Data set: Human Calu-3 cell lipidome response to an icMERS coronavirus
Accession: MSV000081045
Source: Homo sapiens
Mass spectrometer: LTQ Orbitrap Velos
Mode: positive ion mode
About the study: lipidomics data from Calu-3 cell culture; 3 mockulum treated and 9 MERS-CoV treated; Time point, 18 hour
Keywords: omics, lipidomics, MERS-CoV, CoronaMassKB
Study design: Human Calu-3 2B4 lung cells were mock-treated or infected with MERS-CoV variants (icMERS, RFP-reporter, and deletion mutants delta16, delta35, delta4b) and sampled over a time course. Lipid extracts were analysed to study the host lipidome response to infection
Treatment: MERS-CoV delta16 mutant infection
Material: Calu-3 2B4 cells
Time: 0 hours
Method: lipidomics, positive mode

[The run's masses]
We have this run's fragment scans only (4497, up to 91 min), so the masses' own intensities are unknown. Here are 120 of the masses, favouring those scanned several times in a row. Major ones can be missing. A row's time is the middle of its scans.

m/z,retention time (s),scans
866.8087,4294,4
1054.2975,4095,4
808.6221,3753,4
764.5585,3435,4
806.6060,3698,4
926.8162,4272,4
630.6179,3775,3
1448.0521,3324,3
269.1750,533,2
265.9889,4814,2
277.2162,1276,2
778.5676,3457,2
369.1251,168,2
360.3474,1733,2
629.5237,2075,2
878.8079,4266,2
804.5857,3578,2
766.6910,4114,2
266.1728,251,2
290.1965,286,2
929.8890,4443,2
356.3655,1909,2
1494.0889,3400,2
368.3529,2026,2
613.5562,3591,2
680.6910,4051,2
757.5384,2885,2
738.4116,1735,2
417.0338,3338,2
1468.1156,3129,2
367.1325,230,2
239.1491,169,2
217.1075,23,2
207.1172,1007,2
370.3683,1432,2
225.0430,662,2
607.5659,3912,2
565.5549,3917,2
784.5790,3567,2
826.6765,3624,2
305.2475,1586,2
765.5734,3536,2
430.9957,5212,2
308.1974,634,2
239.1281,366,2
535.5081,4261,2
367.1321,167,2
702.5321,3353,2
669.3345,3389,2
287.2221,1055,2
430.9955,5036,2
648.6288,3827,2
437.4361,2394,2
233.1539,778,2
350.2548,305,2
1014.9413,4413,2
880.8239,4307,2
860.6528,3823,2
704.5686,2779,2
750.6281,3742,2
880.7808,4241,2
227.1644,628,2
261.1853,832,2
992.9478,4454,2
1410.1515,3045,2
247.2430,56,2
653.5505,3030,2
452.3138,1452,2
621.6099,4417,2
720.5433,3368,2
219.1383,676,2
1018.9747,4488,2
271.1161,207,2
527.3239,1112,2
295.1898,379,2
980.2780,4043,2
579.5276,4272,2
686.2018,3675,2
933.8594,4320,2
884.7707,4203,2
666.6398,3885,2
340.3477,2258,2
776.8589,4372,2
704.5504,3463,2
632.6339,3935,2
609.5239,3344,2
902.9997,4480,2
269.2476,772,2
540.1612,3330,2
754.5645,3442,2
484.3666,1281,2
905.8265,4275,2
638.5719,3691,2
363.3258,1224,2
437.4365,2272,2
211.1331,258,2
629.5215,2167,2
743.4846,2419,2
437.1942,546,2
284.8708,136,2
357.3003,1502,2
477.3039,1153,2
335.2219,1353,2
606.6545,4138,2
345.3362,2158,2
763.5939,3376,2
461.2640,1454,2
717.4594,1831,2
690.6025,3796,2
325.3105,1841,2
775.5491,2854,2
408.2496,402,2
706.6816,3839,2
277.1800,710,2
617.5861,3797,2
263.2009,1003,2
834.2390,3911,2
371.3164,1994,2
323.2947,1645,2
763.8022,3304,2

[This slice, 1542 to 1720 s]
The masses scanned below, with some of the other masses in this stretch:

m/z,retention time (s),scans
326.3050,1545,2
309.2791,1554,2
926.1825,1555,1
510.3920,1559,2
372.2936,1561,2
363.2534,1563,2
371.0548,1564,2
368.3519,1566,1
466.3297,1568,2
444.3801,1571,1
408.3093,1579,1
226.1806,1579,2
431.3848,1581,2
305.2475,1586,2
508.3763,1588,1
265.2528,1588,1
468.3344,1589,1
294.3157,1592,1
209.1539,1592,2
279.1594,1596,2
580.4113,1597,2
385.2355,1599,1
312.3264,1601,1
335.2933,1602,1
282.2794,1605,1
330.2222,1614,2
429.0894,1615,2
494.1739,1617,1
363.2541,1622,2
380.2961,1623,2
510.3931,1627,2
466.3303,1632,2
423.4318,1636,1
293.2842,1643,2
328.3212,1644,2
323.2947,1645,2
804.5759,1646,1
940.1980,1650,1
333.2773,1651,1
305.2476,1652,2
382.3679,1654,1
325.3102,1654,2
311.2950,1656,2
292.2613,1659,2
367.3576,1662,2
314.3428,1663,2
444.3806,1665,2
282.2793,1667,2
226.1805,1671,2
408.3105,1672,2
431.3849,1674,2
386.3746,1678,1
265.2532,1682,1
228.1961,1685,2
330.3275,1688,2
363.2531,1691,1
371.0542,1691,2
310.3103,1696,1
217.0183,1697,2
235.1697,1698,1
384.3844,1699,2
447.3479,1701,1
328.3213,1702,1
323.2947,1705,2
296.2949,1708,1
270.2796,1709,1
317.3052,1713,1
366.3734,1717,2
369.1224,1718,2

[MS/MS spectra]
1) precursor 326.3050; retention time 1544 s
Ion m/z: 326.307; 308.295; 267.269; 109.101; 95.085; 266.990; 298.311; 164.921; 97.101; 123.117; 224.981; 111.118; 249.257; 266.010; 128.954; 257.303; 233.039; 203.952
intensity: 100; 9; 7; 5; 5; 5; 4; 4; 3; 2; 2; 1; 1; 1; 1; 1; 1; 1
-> Ion formula C20H40NO2+; adduct and structure open. Estimated probability 0.99.
Structure candidates for C20H39NO2 [M+H]+, most likely first:
  0.41 N-(2-oxoethyl)octadecanamide, CCCCCCCCCCCCCCCCCC(=O)NCC=O
  0.59 not listed
Assigned peaks:
  m/z 326.307 precursor
  m/z 308.295 C20H38NO+ (loss of H2O)
  m/z 298.311 C19H40NO+ (loss of CO)
  m/z 267.269 C18H35O+ (loss of C2H5NO)
  m/z 249.257 C18H33+ (loss of C2H7NO2)
  m/z 123.117 C9H15+
  m/z 111.118 C8H15+
  m/z 109.101 C8H13+
  m/z 97.101 C7H13+
  m/z 95.085 C7H11+

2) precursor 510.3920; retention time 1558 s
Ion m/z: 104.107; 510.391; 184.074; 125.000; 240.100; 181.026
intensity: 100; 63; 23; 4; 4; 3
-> [M+H]+ of LPC O-18:0, C26H56NO6P; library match, given at the level the spectrum supports. Belongs to ether lysophosphatidylcholine.
Assigned peaks:
  m/z 510.391 precursor
  m/z 240.100 C8H19NO5P+
  m/z 184.074 C5H15NO4P+
  m/z 181.026 C5H10O5P+
  m/z 125.000 C2H6O4P+
  m/z 104.107 C5H14NO+

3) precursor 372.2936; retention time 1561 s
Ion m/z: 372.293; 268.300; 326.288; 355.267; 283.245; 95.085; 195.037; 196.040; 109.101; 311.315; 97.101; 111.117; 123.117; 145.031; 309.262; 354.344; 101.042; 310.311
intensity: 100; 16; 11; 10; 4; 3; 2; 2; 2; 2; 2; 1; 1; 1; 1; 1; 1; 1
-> Likely formula C21H41NO2S ([M+H]+, ion C21H42NO2S+). Estimated probability 0.98. Likely class: Carboxylic acids and derivatives.
Structure candidates for C21H41NO2S [M+H]+, most likely first:
  0.22 CCCCCCCCCCCCCCCCCC1NC(C(=O)O)CS1 (in silico)
  0.78 not listed
Assigned peaks:
  m/z 372.293 precursor
  m/z 355.267 C21H39O2S+ (loss of NH3)
  m/z 326.288 C20H40NS+ (loss of CH2O2)
  m/z 310.311 C20H40NO+ (loss of CH2OS)
  m/z 309.262 C20H37S+ (loss of CH5NO2)
  m/z 283.245 C18H35S+ (loss of C3H7NO2)
  m/z 268.300 C18H38N+
  m/z 145.031 C6H9O2S+
  m/z 123.117 C9H15+
  m/z 111.117 C8H15+
  m/z 109.101 C8H13+
  m/z 101.042 C5H9S+
  m/z 97.101 C7H13+
  m/z 95.085 C7H11+

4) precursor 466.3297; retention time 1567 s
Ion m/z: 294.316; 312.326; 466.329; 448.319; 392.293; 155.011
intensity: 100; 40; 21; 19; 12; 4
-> Likely formula C23H48NO6P ([M+H]+, ion C23H49NO6P+). Estimated probability 0.98. Likely class: Glycerophospholipids.
Assigned peaks:
  m/z 466.329 precursor
  m/z 448.319 C23H47NO5P+ (loss of H2O)
  m/z 392.293 C20H43NO4P+ (loss of C3H6O2)
  m/z 312.326 C20H42NO+
  m/z 294.316 C20H40N+
  m/z 155.011 C3H8O5P+

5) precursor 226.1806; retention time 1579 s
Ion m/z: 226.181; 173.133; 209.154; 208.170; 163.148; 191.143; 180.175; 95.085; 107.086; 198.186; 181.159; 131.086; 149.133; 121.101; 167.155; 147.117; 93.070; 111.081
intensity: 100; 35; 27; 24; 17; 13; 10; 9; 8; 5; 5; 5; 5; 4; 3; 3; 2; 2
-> Ion formula C13H24NO2+; adduct and structure open. Estimated probability 1.00.
Assigned peaks:
  m/z 226.181 precursor
  m/z 209.154 C13H21O2+ (loss of NH3)
  m/z 208.170 C13H22NO+ (loss of H2O)
  m/z 198.186 C12H24NO+ (loss of CO)
  m/z 191.143 C13H19O+ (loss of H2O + NH3)
  m/z 181.159 C12H21O+ (loss of CH3NO)
  m/z 180.175 C12H22N+ (loss of CH2O2)
  m/z 173.133 C13H17+ (loss of 2 H2O + NH3)
  m/z 163.148 C12H19+ (loss of CH5NO2)
  m/z 149.133 C11H17+ (loss of C2H7NO2)
  m/z 147.117 C11H15+
  m/z 131.086 C10H11+
  m/z 121.101 C9H13+
  m/z 111.081 C7H11O+
  m/z 107.086 C8H11+
  m/z 95.085 C7H11+
  m/z 93.070 C7H9+

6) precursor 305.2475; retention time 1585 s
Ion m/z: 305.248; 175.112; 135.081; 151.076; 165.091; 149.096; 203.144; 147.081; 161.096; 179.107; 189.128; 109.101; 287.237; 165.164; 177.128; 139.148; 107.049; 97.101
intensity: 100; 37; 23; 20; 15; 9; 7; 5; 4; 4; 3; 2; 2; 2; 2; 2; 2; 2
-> Ion formula C20H33O2+; adduct and structure open. Estimated probability 1.00.
Assigned peaks:
  m/z 305.248 precursor
  m/z 287.237 C20H31O+ (loss of H2O)
  m/z 203.144 C14H19O+
  m/z 189.128 C13H17O+
  m/z 179.107 C11H15O2+
  m/z 177.128 C12H17O+
  m/z 175.112 C12H15O+
  m/z 165.164 C12H21+
  m/z 165.091 C10H13O2+
  m/z 161.096 C11H13O+
  m/z 151.076 C9H11O2+
  m/z 149.096 C10H13O+
  m/z 147.081 C10H11O+
  m/z 139.148 C10H19+
  m/z 135.081 C9H11O+
  m/z 109.101 C8H13+
  m/z 107.049 C7H7O+
  m/z 97.101 C7H13+

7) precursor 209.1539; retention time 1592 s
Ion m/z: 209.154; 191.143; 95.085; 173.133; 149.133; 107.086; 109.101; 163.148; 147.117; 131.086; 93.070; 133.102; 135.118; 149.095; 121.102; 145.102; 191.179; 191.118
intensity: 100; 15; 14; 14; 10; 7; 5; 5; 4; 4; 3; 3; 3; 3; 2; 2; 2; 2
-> Ion formula C13H21O2+; adduct and structure open. Estimated probability 1.00.
Assigned peaks:
  m/z 209.154 precursor
  m/z 191.143 C13H19O+ (loss of H2O)
  m/z 173.133 C13H17+ (loss of 2 H2O)
  m/z 163.148 C12H19+ (loss of CH2O2)
  m/z 149.133 C11H17+ (loss of C2H4O2)
  m/z 149.095 C10H13O+ (loss of C3H8O)
  m/z 147.117 C11H15+ (loss of C2H6O2)
  m/z 145.102 C11H13+
  m/z 135.118 C10H15+ (loss of C3H6O2)
  m/z 133.102 C10H13+ (loss of C3H8O2)
  m/z 131.086 C10H11+
  m/z 121.102 C9H13+ (loss of C4H8O2)
  m/z 109.101 C8H13+
  m/z 107.086 C8H11+
  m/z 95.085 C7H11+
  m/z 93.070 C7H9+

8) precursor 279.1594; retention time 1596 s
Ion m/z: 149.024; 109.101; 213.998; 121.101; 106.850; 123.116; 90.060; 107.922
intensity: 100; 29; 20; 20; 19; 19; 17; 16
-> Likely formula C16H22O4 ([M+H]+, ion C16H23O4+). Estimated probability 0.95. Likely class: Benzene and substituted derivatives.
Structure candidates for C16H22O4 [M+H]+, most likely first:
  0.30 Dibutyl phthalate, CCCCOC(=O)c1ccccc1C(=O)OCCCC
  0.03 Diisobutyl phthalate, CC(C)COC(=O)c1ccccc1C(=O)OCC(C)C
  0.67 not listed
Assigned peaks:
  m/z 149.024 C8H5O3+
  m/z 121.101 C9H13+
  m/z 109.101 C8H13+

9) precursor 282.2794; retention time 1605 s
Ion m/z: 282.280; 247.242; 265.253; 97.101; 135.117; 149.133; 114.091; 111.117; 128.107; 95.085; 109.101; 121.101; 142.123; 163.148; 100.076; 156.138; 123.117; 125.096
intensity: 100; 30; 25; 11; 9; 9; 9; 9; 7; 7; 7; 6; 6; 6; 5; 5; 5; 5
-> C18H35NO, seen as [M+H]+: FA 18:1 amide. (fatty acid amide).
Assigned peaks:
  m/z 282.280 precursor
  m/z 265.253 C18H33O+ (loss of NH3)
  m/z 247.242 C18H31+ (loss of H2O + NH3)
  m/z 156.138 C9H18NO+
  m/z 149.133 C11H17+
  m/z 142.123 C8H16NO+
  m/z 135.117 C10H15+
  m/z 128.107 C7H14NO+
  m/z 125.096 C8H13O+
  m/z 123.117 C9H15+
  m/z 121.101 C9H13+
  m/z 114.091 C6H12NO+
  m/z 111.117 C8H15+
  m/z 109.101 C8H13+
  m/z 100.076 C5H10NO+
  m/z 97.101 C7H13+
  m/z 95.085 C7H11+

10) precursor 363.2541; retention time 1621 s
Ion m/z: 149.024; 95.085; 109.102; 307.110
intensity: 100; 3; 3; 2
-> Likely formula C22H34O4 ([M+H]+, ion C22H35O4+). Estimated probability 0.99. Likely class: Benzene and substituted derivatives.
Structure candidates for C22H34O4 [M+H]+, most likely first:
  0.09 Diheptyl phthalate, CCCCCCCOC(=O)c1ccccc1C(=O)OCCCCCCC
  0.05 2-tetradecoxycarbonylbenzoic acid, CCCCCCCCCCCCCCOC(=O)c1ccccc1C(=O)O
  0.04 Diisoheptyl phthalate, CC(C)CCCCOC(=O)c1ccccc1C(=O)OCCCCC(C)C
  0.82 not listed
Assigned peaks:
  m/z 149.024 C8H5O3+

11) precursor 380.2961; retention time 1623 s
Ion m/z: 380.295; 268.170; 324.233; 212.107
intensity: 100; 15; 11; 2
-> Likely formula C26H37NO ([M+H]+, ion C26H38NO+). Estimated probability 0.92.
Structure candidates for C26H37NO [M+H]+, most likely first:
  0.22 2-phenyl-N-(2,4,6-tritert-butylphenyl)acetamide, CC(C)(C)c1cc(C(C)(C)C)c(NC(=O)Cc2ccccc2)c(C(C)(C)C)c1
  0.04 Cc1ccc(C(=O)Nc2c(C(C)(C)C)cc(C(C)(C)C)cc2C(C)(C)C)cc1 (in silico)
  0.74 not listed
Assigned peaks:
  m/z 380.295 precursor
  m/z 324.233 C22H30NO+ (loss of C4H8)
  m/z 268.170 C18H22NO+
  m/z 212.107 C14H14NO+

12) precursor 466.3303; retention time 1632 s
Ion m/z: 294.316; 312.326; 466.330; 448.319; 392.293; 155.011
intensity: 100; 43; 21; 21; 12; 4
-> Likely formula C23H48NO6P ([M+H]+, ion C23H49NO6P+). Estimated probability 0.98. Likely class: Glycerophospholipids.
Assigned peaks:
  m/z 466.330 precursor
  m/z 448.319 C23H47NO5P+ (loss of H2O)
  m/z 392.293 C20H43NO4P+ (loss of C3H6O2)
  m/z 312.326 C20H42NO+
  m/z 294.316 C20H40N+
  m/z 155.011 C3H8O5P+

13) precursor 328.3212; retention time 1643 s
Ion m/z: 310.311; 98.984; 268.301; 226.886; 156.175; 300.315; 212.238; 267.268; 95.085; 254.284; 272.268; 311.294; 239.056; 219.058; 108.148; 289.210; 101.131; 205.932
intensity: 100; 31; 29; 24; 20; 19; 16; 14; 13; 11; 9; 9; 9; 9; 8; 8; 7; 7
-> Ion formula C20H42NO2+; adduct and structure open. Estimated probability 0.99.
Assigned peaks:
  m/z 311.294 C20H39O2+ (loss of NH3)
  m/z 310.311 C20H40NO+ (loss of H2O)
  m/z 268.301 C18H38N+ (loss of C2H4O2)
  m/z 267.268 C18H35O+ (loss of C2H7NO)
  m/z 254.284 C17H36N+ (loss of C3H6O2)
  m/z 212.238 C14H30N+
  m/z 156.175 C10H22N+
  m/z 95.085 C7H11+

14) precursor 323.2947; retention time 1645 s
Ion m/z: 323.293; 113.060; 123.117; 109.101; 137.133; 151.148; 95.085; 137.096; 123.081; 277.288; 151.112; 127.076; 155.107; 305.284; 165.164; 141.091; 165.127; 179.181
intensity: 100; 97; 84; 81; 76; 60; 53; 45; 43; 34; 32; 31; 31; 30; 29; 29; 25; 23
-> Likely formula C21H38O2 ([M+H]+, ion C21H39O2+). Estimated probability 0.81.
Structure candidates for C21H38O2 [M+H]+, most likely first:
  0.16 3-Hexadecyl-5-methylfuran-2(5H)-one, CCCCCCCCCCCCCCCCC1=CC(C)OC1=O
  0.84 not listed
Assigned peaks:
  m/z 323.293 precursor
  m/z 305.284 C21H37O+ (loss of H2O)
  m/z 277.288 C20H37+ (loss of CH2O2)
  m/z 179.181 C13H23+
  m/z 165.164 C12H21+
  m/z 165.127 C11H17O+
  m/z 155.107 C9H15O2+
  m/z 151.148 C11H19+
  m/z 151.112 C10H15O+
  m/z 141.091 C8H13O2+
  m/z 137.133 C10H17+
  m/z 137.096 C9H13O+
  m/z 127.076 C7H11O2+
  m/z 123.117 C9H15+
  m/z 123.081 C8H11O+
  m/z 113.060 C6H9O2+
  m/z 109.101 C8H13+
  m/z 95.085 C7H11+

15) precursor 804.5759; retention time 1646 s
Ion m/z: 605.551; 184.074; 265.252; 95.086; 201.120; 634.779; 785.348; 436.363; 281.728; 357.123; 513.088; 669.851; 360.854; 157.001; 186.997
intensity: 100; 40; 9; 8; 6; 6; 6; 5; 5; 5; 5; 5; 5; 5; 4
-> Likely formula C43H82NO10P ([M+H]+, ion C43H83NO10P+). Estimated probability 0.93. Likely class: Glycerophospholipids.
Assigned peaks:
  m/z 605.551 C39H73O4+
  m/z 436.363 C23H50NO6+
  m/z 265.252 C18H33O+
  m/z 184.074 C5H15NO4P+
  m/z 95.086 C7H11+

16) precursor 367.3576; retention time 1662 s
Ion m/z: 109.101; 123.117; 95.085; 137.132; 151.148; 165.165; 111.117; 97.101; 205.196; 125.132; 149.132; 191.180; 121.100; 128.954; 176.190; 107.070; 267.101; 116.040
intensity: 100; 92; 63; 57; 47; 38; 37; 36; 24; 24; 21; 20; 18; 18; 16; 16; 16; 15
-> Likely formula C24H46O2 ([M+H]+, ion C24H47O2+). Estimated probability 0.91.
Assigned peaks:
  m/z 191.180 C14H23+
  m/z 165.165 C12H21+
  m/z 151.148 C11H19+
  m/z 149.132 C11H17+
  m/z 137.132 C10H17+
  m/z 125.132 C9H17+
  m/z 123.117 C9H15+
  m/z 111.117 C8H15+
  m/z 109.101 C8H13+
  m/z 97.101 C7H13+
  m/z 95.085 C7H11+

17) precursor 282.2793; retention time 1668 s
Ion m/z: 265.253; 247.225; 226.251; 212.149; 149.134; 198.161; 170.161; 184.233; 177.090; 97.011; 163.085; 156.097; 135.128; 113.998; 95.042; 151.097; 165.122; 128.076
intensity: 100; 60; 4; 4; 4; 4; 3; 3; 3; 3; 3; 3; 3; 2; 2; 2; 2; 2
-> Ion formula C18H36NO+; adduct and structure open. Estimated probability 0.98.
Assigned peaks:
  m/z 265.253 C18H33O+ (loss of NH3)

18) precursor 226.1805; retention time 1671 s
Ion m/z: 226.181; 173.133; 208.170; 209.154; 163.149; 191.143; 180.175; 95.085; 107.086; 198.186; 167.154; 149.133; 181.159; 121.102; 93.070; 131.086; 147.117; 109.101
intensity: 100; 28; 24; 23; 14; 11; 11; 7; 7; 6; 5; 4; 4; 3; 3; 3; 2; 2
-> Ion formula C13H24NO2+; adduct and structure open. Estimated probability 1.00.
Assigned peaks:
  m/z 226.181 precursor
  m/z 209.154 C13H21O2+ (loss of NH3)
  m/z 208.170 C13H22NO+ (loss of H2O)
  m/z 198.186 C12H24NO+ (loss of CO)
  m/z 191.143 C13H19O+ (loss of H2O + NH3)
  m/z 181.159 C12H21O+ (loss of CH3NO)
  m/z 180.175 C12H22N+ (loss of CH2O2)
  m/z 173.133 C13H17+ (loss of 2 H2O + NH3)
  m/z 163.149 C12H19+ (loss of CH5NO2)
  m/z 149.133 C11H17+ (loss of C2H7NO2)
  m/z 147.117 C11H15+
  m/z 131.086 C10H11+
  m/z 121.102 C9H13+
  m/z 109.101 C8H13+
  m/z 107.086 C8H11+
  m/z 95.085 C7H11+
  m/z 93.070 C7H9+

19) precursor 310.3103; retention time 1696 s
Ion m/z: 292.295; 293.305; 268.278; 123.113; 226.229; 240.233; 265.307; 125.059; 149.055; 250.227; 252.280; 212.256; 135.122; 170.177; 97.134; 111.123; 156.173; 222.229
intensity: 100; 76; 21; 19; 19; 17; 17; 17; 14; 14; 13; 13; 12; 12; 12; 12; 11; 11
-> Tentative composition C20H40NO+.

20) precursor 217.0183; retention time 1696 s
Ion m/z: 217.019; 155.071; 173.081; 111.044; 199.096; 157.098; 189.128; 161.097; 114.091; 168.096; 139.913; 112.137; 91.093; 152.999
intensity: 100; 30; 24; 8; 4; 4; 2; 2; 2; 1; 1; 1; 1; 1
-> Low-mass fragments fit 111.044 C6H7O2+. Formula: undetermined. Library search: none.

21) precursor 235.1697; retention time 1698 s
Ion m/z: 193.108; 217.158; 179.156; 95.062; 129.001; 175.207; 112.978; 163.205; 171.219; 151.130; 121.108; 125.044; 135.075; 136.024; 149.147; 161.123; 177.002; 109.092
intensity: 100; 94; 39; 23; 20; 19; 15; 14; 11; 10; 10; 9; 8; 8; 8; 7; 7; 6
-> Tentative composition C15H23O2+. Much of the strong signal is not assigned to this ion.

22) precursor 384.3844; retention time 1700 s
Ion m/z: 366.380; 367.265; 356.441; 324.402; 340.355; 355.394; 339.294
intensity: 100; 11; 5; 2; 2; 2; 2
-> Ion formula C24H50NO2+; adduct and structure open. Much of the strong signal is not assigned to this ion.

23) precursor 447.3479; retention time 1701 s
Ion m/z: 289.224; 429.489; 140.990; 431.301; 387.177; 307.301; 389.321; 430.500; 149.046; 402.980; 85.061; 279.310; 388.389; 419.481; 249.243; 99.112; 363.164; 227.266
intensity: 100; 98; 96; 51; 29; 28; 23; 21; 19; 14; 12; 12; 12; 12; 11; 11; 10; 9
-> Tentative composition C28H47O4+. A better scan would help confirm this.

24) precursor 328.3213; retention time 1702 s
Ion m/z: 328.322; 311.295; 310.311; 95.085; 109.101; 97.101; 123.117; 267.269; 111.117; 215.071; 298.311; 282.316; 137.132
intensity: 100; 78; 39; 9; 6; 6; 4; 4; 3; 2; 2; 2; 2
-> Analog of Heptadecanoyl Ethanolamide (CCCCCCCCCCCCCCCCC(=O)NCCO); mass difference +14.0157, +CH2. Formula C20H41NO2, [M+H]+. Treat the relationship as a lead only.
Assigned peaks:
  m/z 328.322 precursor
  m/z 311.295 C20H39O2+ (loss of NH3)
  m/z 310.311 C20H40NO+ (loss of H2O)
  m/z 267.269 C18H35O+ (loss of C2H7NO)
  m/z 137.132 C10H17+
  m/z 123.117 C9H15+
  m/z 111.117 C8H15+
  m/z 109.101 C8H13+
  m/z 97.101 C7H13+
  m/z 95.085 C7H11+

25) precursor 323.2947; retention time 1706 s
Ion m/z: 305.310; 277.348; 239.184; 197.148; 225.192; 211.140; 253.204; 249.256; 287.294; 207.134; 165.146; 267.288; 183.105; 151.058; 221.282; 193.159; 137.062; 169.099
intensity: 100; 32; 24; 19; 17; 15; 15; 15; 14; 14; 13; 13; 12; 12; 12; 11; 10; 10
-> Ion formula C21H39O2+; adduct and structure open. A better scan would help confirm this. Much of the strong signal is not assigned to this ion.

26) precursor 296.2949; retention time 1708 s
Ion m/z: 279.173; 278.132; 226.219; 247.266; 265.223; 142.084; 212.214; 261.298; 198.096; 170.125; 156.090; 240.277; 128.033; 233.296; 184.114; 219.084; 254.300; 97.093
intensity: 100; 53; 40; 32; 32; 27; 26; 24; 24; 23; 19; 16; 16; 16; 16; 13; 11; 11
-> Ion formula C19H38NO+; adduct and structure open. A better scan would help confirm this. Much of the strong signal is not assigned to this ion.

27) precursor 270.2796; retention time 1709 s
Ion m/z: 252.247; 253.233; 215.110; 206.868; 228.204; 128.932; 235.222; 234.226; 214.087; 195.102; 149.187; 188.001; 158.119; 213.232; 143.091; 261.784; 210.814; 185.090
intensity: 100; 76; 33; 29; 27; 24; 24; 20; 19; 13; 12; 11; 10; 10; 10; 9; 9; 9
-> Tentative composition C17H36NO+. A better scan would help confirm this.

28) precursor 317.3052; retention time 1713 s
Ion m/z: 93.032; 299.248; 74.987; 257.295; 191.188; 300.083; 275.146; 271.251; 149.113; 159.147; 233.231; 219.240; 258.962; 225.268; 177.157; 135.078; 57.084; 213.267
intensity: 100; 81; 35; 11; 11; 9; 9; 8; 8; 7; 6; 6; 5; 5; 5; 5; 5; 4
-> Tentative composition C19H41O3+. A better scan would help confirm this. Much of the strong signal is not assigned to this ion.

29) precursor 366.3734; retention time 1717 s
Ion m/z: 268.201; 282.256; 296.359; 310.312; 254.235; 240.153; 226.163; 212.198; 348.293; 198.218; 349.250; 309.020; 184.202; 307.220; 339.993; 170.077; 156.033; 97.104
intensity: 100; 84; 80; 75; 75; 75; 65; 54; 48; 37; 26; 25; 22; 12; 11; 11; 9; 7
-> Ion formula C24H48NO+; adduct and structure open. A better scan would help confirm this. Much of the strong signal is not assigned to this ion.

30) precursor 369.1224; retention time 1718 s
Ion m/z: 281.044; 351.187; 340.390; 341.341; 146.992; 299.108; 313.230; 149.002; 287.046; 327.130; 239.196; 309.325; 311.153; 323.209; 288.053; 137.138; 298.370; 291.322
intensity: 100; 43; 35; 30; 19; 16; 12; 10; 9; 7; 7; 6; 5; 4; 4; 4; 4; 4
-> Likely siloxane background ion. A better scan would help confirm this. Estimated probability 0.93.

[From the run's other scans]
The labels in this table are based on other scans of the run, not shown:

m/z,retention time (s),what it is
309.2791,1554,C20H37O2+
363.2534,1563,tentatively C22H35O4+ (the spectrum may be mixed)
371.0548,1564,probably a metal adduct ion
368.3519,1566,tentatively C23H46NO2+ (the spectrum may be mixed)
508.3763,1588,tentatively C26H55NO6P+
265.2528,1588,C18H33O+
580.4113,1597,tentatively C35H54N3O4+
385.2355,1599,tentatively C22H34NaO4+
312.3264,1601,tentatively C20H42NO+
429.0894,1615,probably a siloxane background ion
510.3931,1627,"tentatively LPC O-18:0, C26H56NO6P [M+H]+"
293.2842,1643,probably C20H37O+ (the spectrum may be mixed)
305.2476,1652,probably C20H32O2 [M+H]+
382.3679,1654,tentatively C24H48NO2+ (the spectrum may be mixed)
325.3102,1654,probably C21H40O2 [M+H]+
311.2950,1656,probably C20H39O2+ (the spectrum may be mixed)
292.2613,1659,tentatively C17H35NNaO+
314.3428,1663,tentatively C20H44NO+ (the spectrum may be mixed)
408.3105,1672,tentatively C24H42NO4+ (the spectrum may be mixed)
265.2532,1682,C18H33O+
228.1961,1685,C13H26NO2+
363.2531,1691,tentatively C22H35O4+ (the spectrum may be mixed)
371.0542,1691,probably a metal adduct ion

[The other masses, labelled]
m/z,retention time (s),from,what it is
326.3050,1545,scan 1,C20H40NO2+
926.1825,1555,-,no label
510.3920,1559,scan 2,"putatively LPC O-18:0, C26H56NO6P [M+H]+"
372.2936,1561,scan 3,probably C21H41NO2S [M+H]+
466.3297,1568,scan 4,probably C23H48NO6P [M+H]+
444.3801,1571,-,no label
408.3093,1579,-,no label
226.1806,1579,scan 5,C13H24NO2+
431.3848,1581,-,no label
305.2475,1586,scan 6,C20H33O2+
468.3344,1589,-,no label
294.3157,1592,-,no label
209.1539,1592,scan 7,C13H21O2+
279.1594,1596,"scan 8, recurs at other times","probably C16H22O4 [M+H]+ (perhaps background, or a peak's tail)"
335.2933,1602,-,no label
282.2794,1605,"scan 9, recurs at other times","putatively FA 18:1 amide, C18H35NO [M+H]+, usually a lab contaminant (perhaps background, or a peak's tail)"
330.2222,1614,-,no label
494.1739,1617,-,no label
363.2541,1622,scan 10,probably C22H34O4 [M+H]+
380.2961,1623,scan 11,probably C26H37NO [M+H]+
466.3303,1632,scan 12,probably C23H48NO6P [M+H]+
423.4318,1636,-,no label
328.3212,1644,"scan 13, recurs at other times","C20H42NO2+ (perhaps background, or a peak's tail)"
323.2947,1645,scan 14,probably C21H38O2 [M+H]+
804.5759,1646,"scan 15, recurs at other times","probably C43H82NO10P [M+H]+ (perhaps background, or a peak's tail)"
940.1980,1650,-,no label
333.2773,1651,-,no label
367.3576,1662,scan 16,probably C24H46O2 [M+H]+
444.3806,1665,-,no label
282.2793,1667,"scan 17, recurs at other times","C18H36NO+ (perhaps background, or a peak's tail)"
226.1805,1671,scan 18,C13H24NO2+
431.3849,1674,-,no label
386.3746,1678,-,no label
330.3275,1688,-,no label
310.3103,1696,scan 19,tentatively C20H40NO+
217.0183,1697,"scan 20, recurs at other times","no label (perhaps background, or a peak's tail)"
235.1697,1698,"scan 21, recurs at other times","tentatively C15H23O2+ (the spectrum may be mixed) (perhaps background, or a peak's tail)"
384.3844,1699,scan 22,probably C24H50NO2+ (the spectrum may be mixed)
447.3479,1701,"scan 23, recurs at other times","tentatively C28H47O4+ (perhaps background, or a peak's tail)"
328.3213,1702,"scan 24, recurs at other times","probably C20H41NO2 [M+H]+ (perhaps background, or a peak's tail)"
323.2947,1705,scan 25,probably C21H39O2+ (the spectrum may be mixed)
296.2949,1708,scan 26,probably C19H38NO+ (the spectrum may be mixed)
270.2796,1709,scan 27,tentatively C17H36NO+
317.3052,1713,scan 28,tentatively C19H41O3+ (the spectrum may be mixed)
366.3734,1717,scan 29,probably C24H48NO+ (the spectrum may be mixed)
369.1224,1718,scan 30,probably a siloxane background ion